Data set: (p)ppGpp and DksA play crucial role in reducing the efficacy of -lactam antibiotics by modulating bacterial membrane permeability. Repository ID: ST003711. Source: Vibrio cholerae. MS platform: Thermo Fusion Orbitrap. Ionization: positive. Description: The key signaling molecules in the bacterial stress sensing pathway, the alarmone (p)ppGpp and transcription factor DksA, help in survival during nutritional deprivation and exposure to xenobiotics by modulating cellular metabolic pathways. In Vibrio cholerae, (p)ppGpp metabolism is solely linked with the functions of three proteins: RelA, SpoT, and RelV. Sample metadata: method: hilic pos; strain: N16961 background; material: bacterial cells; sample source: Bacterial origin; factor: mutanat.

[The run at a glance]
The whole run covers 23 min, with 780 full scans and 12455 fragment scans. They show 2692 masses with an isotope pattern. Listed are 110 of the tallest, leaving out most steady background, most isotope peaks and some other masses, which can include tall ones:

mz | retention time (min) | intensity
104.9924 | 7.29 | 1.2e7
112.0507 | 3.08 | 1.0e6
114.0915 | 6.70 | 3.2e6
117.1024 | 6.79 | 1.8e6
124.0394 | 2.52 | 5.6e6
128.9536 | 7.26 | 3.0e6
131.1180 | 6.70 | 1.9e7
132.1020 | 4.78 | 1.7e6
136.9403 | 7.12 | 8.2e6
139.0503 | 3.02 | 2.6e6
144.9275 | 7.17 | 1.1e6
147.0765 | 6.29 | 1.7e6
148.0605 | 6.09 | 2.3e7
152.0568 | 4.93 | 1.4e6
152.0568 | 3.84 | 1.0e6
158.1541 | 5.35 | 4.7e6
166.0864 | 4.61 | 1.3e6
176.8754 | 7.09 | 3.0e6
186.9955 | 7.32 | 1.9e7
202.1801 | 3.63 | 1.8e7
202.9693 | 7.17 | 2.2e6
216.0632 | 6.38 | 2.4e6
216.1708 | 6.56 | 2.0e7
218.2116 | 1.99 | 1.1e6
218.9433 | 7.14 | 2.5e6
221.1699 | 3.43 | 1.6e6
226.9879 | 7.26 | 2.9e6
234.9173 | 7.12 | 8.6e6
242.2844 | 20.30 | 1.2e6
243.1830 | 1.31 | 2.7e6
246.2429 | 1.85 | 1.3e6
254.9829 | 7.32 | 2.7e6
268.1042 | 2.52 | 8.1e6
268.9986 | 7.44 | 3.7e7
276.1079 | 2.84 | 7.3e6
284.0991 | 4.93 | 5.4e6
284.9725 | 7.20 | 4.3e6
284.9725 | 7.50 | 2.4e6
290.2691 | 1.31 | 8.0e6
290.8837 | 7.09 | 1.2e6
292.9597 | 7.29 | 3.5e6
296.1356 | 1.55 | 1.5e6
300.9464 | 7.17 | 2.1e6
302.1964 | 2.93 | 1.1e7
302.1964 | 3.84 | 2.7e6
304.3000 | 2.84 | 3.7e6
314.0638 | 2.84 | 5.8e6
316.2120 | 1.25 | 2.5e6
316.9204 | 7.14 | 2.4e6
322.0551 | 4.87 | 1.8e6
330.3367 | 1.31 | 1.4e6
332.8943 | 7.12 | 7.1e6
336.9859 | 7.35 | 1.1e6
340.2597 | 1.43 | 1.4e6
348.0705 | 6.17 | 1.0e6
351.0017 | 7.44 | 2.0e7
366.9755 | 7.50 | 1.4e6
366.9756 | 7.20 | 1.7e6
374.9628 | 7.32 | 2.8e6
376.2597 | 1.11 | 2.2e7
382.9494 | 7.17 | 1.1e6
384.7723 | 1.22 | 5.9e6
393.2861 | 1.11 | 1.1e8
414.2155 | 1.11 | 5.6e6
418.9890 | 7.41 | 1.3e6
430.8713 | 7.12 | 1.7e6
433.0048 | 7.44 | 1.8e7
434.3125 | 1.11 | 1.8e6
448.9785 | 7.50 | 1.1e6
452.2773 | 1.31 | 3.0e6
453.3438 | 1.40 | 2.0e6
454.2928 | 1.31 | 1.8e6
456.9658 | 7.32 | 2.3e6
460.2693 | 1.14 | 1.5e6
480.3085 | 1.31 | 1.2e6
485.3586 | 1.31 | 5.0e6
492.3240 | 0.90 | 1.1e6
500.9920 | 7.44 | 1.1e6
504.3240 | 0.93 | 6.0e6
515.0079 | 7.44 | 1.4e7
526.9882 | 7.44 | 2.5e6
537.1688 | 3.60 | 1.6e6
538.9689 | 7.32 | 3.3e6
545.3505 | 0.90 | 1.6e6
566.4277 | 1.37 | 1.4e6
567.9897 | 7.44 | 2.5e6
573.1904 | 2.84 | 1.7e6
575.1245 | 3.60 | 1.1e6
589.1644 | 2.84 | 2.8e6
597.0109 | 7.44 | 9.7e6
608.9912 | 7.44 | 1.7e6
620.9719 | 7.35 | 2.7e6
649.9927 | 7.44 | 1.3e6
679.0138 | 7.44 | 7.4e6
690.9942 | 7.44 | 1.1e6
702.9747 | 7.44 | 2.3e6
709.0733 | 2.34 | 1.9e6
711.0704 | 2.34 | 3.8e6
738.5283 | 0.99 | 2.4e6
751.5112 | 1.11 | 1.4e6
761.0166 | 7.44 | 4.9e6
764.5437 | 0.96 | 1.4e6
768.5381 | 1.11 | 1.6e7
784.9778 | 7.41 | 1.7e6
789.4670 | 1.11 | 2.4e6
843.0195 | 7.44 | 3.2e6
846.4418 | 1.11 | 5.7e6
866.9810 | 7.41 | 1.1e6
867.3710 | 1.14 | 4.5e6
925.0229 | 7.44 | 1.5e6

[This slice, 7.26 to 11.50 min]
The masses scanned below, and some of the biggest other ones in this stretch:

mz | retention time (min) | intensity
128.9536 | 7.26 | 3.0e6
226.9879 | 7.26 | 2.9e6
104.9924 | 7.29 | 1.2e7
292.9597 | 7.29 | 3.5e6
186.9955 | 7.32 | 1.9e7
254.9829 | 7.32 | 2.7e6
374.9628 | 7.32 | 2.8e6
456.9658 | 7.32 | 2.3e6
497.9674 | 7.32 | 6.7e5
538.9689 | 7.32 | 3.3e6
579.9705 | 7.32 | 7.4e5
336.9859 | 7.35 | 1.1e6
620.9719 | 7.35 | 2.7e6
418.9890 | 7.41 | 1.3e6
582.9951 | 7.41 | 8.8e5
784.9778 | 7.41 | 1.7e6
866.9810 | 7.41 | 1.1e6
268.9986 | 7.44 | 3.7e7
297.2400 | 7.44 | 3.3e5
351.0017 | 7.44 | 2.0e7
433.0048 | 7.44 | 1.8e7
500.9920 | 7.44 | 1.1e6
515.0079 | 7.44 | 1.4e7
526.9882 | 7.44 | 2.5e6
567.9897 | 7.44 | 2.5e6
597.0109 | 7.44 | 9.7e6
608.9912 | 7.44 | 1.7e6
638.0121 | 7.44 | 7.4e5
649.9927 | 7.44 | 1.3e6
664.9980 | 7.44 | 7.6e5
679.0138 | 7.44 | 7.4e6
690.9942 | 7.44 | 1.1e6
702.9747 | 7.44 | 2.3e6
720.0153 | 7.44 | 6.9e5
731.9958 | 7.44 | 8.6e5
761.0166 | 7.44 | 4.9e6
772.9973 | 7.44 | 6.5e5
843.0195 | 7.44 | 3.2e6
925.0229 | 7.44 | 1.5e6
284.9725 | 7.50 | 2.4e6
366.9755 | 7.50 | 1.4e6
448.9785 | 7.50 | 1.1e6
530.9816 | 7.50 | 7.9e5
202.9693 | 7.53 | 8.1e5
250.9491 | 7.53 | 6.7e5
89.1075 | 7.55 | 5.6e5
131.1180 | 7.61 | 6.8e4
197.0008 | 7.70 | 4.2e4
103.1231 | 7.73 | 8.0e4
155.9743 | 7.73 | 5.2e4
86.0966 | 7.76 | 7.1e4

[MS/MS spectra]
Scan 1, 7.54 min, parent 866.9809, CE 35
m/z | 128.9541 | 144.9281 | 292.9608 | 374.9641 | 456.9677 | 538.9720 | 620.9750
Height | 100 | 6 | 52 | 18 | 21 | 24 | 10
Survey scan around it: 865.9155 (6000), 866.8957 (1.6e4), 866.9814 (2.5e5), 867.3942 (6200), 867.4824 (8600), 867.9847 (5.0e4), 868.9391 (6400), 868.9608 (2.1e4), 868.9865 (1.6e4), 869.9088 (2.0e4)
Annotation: Reads as salt cluster ion (C16H26N2O23Na11+). (p = 0.75)

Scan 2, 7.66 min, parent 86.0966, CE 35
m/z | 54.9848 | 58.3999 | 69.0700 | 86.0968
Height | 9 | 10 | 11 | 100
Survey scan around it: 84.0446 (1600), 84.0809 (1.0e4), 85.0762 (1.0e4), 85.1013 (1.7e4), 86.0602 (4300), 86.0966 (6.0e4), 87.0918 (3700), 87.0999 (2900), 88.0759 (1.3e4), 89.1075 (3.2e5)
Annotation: Precursor loses NH3 to 69.0700. Ion formula C5H12N+; adduct and structure open. This scan alone may not settle the call.

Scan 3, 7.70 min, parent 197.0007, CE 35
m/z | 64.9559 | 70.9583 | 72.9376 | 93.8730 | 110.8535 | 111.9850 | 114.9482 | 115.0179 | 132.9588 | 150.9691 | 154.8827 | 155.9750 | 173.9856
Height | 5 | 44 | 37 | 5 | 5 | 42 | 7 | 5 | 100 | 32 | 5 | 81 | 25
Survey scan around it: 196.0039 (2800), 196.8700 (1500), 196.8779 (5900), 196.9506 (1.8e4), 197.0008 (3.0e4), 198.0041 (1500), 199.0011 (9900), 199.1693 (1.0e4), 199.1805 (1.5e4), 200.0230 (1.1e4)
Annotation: Likely inorganic or metal-containing ion. (p = 0.80)

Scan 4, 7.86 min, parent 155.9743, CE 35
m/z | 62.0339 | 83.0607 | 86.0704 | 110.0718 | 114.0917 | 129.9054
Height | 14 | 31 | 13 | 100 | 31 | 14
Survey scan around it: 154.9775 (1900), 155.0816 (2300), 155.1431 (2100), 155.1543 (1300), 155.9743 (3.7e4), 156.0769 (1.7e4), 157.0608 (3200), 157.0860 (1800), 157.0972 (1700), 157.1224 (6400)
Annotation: No confident match or formula.

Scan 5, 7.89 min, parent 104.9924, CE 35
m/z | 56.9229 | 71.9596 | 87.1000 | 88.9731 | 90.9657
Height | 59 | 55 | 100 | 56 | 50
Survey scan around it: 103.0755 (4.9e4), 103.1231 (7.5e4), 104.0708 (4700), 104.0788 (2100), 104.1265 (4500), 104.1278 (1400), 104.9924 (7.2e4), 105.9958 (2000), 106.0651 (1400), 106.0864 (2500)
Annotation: Likely inorganic or metal-containing ion. (p = 0.65)

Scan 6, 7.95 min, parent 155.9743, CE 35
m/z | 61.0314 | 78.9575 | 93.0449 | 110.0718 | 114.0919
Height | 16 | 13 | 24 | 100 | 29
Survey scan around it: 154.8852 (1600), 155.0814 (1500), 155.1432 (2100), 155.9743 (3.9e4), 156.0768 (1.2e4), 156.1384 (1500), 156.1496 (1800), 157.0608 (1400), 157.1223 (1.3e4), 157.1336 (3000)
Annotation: Not annotated.

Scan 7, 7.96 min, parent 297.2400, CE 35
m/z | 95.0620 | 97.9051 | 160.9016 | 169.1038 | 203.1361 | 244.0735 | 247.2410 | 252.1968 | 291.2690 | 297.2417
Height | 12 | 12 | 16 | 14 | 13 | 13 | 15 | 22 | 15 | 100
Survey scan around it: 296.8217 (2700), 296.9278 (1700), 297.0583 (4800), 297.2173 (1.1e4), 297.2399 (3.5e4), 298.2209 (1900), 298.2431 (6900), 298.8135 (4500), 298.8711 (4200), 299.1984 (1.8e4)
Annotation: Ion formula C16H34NaO3+; adduct and structure open. This ion alone may not settle the call. Some main peaks are unassigned, so the spectrum may be mixed.

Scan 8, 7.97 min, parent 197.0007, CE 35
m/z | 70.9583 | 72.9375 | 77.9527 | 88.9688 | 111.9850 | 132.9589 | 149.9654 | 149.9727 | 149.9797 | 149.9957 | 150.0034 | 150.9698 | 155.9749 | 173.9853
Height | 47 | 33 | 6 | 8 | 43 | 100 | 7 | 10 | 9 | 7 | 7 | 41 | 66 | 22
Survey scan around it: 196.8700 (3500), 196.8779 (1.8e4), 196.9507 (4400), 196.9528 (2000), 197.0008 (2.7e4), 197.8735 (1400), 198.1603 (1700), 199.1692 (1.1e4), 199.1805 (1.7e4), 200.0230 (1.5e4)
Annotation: Likely inorganic or metal-containing ion. (p = 0.80) The spectrum may be mixed.

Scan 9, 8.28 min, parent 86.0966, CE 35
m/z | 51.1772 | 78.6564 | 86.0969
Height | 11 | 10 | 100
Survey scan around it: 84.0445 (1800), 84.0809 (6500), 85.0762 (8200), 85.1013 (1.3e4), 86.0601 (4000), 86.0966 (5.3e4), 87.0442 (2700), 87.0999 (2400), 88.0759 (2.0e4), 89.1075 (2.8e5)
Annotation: Tentative composition C5H12N+. This scan alone may not settle the call.

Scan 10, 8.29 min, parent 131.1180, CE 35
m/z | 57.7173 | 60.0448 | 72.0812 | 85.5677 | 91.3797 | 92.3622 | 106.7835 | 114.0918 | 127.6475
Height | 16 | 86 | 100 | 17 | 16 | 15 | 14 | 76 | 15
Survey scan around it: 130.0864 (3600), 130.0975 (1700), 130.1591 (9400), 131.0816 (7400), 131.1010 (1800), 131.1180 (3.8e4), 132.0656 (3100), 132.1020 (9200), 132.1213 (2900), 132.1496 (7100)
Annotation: Precursor loses NH3 to 114.0918. Ion C6H15N2O+, likely [M+H]+ of C6H14N2O; structure open. (p = 0.99)

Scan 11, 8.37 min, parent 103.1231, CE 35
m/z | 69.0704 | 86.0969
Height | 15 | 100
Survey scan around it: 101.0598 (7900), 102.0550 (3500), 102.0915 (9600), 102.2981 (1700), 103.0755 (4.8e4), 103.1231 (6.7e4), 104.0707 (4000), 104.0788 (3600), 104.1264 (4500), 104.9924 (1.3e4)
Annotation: Precursor loses NH3 to 86.0969. Likely Cadaverine, NCCCCCN (C5H14N2, [M+H]+). (p = 0.74). Class: Organonitrogen compounds.
Candidates for C5H14N2 [M+H]+, with the chance of each:
  Cadaverine, NCCCCCN, p=74%
  none of these, p=26%

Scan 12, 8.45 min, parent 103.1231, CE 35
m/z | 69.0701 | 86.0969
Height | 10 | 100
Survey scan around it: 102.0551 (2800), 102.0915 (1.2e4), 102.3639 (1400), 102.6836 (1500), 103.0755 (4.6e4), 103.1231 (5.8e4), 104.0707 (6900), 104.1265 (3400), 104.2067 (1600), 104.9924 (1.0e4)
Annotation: Precursor loses NH3 to 86.0969. [M+H]+ of C5H14N2; a weak lead is Cadaverine, NCCCCCN or something close to it. (p = 0.59). Class: Organonitrogen compounds.
Candidates for C5H14N2 [M+H]+, with the chance of each:
  Cadaverine, NCCCCCN, p=45%
  none of these, p=55%

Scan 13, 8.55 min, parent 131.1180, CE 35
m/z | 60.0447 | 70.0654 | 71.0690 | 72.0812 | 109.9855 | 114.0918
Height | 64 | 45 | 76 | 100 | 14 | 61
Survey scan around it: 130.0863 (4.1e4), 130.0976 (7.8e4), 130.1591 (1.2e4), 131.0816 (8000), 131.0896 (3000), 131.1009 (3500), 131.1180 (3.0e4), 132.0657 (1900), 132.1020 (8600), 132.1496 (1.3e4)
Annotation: Ion C6H15N2O+, likely [M+H]+ of C6H14N2O; structure open. (p = 0.90). Class: Carboximidic acids and derivatives.
Candidates for C6H14N2O [M+H]+, with the chance of each:
  N-acetylputrescine, CC(=O)NCCCCN, p=45%
  none of these, p=55%

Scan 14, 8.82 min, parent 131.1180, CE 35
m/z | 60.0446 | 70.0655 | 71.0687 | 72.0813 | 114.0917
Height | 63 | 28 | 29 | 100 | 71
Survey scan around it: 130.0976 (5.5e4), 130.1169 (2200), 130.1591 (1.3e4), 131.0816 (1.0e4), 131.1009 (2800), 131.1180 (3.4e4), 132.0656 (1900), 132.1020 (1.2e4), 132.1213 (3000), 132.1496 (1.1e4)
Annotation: Assigned ions: 114.0917 C6H12NO+, 72.0813 C4H10N+. Ion C6H15N2O+, likely [M+H]+ of C6H14N2O; structure open. (p = 0.96). Class: Carboximidic acids and derivatives.
Candidates for C6H14N2O [M+H]+, with the chance of each:
  N-acetylputrescine, CC(=O)NCCCCN, p=48%
  none of these, p=52%

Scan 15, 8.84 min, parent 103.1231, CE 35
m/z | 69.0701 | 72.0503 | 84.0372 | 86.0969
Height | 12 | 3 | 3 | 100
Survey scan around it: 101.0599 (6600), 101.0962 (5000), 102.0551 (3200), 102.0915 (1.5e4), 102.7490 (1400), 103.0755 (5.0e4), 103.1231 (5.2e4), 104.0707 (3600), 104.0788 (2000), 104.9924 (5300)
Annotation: Ion C5H15N2+, likely [M+H]+ of C5H14N2; structure open. (p = 0.95). Class: Organonitrogen compounds.
Candidates for C5H14N2 [M+H]+, with the chance of each:
  Cadaverine, NCCCCCN, p=15%
  Dimethylaminopropylamine, CN(C)CCCN, p=10%
  N-Isopropylethylenediamine, CC(C)NCCN, p=5%
  N'-methyl-N'-propan-2-ylmethanediamine, CC(C)N(C)CN, p=5%
  2-methylbutane-1,1-diamine, CCC(C)C(N)N, p=4%
  none of these, p=61%

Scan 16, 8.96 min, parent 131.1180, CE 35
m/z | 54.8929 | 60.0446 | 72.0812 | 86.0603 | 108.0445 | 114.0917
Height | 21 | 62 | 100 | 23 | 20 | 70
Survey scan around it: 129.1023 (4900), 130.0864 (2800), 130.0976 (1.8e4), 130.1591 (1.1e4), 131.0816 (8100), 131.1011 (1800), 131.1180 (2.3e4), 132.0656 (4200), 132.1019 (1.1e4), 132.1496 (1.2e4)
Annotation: Fragments: 114.0917 C6H12NO+, 72.0812 C4H10N+. Ion C6H15N2O+, likely [M+H]+ of C6H14N2O; structure open. (p = 0.95). Class: Carboximidic acids and derivatives.
Candidates for C6H14N2O [M+H]+, with the chance of each:
  N-acetylputrescine, CC(=O)NCCCCN, p=48%
  none of these, p=52%

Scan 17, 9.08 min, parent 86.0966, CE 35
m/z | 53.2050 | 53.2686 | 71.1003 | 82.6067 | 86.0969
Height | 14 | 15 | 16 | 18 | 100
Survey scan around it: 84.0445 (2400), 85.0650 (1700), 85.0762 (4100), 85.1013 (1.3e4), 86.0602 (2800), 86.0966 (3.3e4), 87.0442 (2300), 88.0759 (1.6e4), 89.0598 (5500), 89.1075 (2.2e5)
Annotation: This mass peaks at the same time as that of scan 11, and the two masses fit one molecule, C5H14N2, as [M+H]+ there and [M+H-NH3]+ here. So this ion is probably C5H12N+.

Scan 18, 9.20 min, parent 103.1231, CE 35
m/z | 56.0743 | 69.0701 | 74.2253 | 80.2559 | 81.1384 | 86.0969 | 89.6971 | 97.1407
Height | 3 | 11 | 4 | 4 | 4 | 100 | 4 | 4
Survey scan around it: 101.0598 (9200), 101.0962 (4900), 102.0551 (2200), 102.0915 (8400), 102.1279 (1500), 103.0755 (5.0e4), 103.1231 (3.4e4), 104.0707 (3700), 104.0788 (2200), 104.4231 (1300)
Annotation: Precursor loses NH3 to 86.0969. Ion C5H15N2+, likely [M+H]+ of C5H14N2; structure open. (p = 0.95) Class: Organonitrogen compounds. The spectrum may be mixed.
Candidates for C5H14N2 [M+H]+, with the chance of each:
  Cadaverine, NCCCCCN, p=37%
  Dimethylaminopropylamine, CN(C)CCCN, p=8%
  N'-methyl-N'-propan-2-ylmethanediamine, CC(C)N(C)CN, p=6%
  N-Isopropylethylenediamine, CC(C)NCCN, p=6%
  none of these, p=43%

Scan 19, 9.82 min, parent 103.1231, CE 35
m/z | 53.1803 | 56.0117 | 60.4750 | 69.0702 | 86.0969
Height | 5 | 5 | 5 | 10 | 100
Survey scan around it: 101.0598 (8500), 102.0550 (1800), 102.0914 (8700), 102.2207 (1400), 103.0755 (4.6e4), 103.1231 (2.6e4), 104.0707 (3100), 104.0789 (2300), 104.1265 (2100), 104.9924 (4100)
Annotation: Precursor loses NH3 to 86.0969. Ion C5H15N2+, likely [M+H]+ of C5H14N2; structure open. (p = 0.77) Class: Organonitrogen compounds. The spectrum may be mixed.
Candidates for C5H14N2 [M+H]+, with the chance of each:
  Cadaverine, NCCCCCN, p=15%
  Dimethylaminopropylamine, CN(C)CCCN, p=5%
  N'-methyl-N'-propan-2-ylmethanediamine, CC(C)N(C)CN, p=4%
  N-Isopropylethylenediamine, CC(C)NCCN, p=3%
  none of these, p=73%

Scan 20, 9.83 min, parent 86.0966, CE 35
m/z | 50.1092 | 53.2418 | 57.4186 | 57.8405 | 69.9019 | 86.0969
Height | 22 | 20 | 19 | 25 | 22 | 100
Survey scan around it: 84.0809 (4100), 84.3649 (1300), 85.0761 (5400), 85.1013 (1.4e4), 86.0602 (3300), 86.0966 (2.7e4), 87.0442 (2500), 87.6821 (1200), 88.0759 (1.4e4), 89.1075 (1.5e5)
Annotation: This mass peaks at the same time as that of scan 11, and together they fit one molecule, C5H14N2, as [M+H]+ there and [M+H-NH3]+ here. So this ion is probably C5H12N+.

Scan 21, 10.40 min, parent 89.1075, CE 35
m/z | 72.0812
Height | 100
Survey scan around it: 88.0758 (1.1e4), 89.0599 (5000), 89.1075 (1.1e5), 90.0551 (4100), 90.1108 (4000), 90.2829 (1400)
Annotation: Ion C4H13N2+, likely [M+H]+ of C4H12N2; structure open. (p = 0.77). Class: Organonitrogen compounds.
Candidates for C4H12N2 [M+H]+, with the chance of each:
  Putrescine, NCCCCN, p=8%
  1,1-Dimethylethylenediamine, CN(C)CCN, p=5%
  3-aminopropyl(methanidyl)azanium, [CH2-][NH2+]CCCN, p=5%
  N-Ethylethylenediamine, CCNCCN, p=5%
  2-N'-methylpropane-2,2-diamine, CNC(C)(C)N (in silico), p=3%
  none of these, p=74%

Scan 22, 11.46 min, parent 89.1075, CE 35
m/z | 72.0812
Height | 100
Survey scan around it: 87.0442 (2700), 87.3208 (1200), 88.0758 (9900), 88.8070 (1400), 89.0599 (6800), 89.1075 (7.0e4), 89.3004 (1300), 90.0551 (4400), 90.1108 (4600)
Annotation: Ion C4H13N2+, likely [M+H]+ of C4H12N2; structure open. (p = 0.84). Class: Organonitrogen compounds.
Candidates for C4H12N2 [M+H]+, with the chance of each:
  Putrescine, NCCCCN, p=37%
  1,1-Dimethylethylenediamine, CN(C)CCN, p=5%
  none of these, p=58%

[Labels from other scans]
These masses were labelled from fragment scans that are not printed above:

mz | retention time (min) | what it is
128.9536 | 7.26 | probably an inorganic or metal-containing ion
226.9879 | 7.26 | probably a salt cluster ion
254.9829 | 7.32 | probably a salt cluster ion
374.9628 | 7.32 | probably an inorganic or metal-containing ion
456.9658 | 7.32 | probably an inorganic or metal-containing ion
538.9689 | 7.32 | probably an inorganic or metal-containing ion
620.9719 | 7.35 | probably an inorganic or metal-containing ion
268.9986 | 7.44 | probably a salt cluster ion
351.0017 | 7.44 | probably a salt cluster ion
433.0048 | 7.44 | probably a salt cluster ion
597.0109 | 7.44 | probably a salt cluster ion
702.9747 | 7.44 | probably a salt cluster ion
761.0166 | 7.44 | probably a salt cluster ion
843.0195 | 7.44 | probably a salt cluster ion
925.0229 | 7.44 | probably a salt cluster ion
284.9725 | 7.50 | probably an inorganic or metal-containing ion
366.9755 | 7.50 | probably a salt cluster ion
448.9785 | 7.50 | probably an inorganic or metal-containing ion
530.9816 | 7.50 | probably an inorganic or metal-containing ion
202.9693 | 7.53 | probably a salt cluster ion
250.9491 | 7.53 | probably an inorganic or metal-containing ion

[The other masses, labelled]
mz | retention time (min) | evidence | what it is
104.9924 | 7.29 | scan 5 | probably an inorganic or metal-containing ion
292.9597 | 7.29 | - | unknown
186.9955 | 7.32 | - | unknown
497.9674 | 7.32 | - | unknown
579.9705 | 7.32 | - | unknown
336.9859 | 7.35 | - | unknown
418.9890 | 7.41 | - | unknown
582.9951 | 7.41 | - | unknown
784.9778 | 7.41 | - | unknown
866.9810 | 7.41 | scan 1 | probably a salt cluster ion
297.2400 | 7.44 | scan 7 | probably C16H34NaO3+ (the spectrum may be mixed)
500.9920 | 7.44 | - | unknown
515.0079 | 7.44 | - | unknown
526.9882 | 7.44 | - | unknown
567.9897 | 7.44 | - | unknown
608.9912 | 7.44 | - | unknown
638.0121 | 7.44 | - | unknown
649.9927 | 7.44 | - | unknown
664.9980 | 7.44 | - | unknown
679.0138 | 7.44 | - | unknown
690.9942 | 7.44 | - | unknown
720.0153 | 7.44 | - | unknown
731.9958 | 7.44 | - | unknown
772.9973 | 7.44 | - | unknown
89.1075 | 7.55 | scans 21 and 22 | probably C4H12N2 [M+H]+
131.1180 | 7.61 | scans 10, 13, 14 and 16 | probably C6H14N2O [M+H]+
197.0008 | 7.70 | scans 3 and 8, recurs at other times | probably an inorganic or metal-containing ion (perhaps background, or a peak's tail)
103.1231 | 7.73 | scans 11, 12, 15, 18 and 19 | likely Cadaverine, C5H14N2 [M+H]+
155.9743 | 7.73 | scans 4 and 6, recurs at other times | unknown (perhaps background, or a peak's tail)
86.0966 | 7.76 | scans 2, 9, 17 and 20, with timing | probably [M+H-NH3]+ of the molecule that gives 103.1231 (likely Cadaverine)

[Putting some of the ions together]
- At 7.73 min, 2 masses probably come from one molecule, likely Cadaverine (C5H14N2): 103.1231 [M+H]+ and 86.0966 [M+H-NH3]+.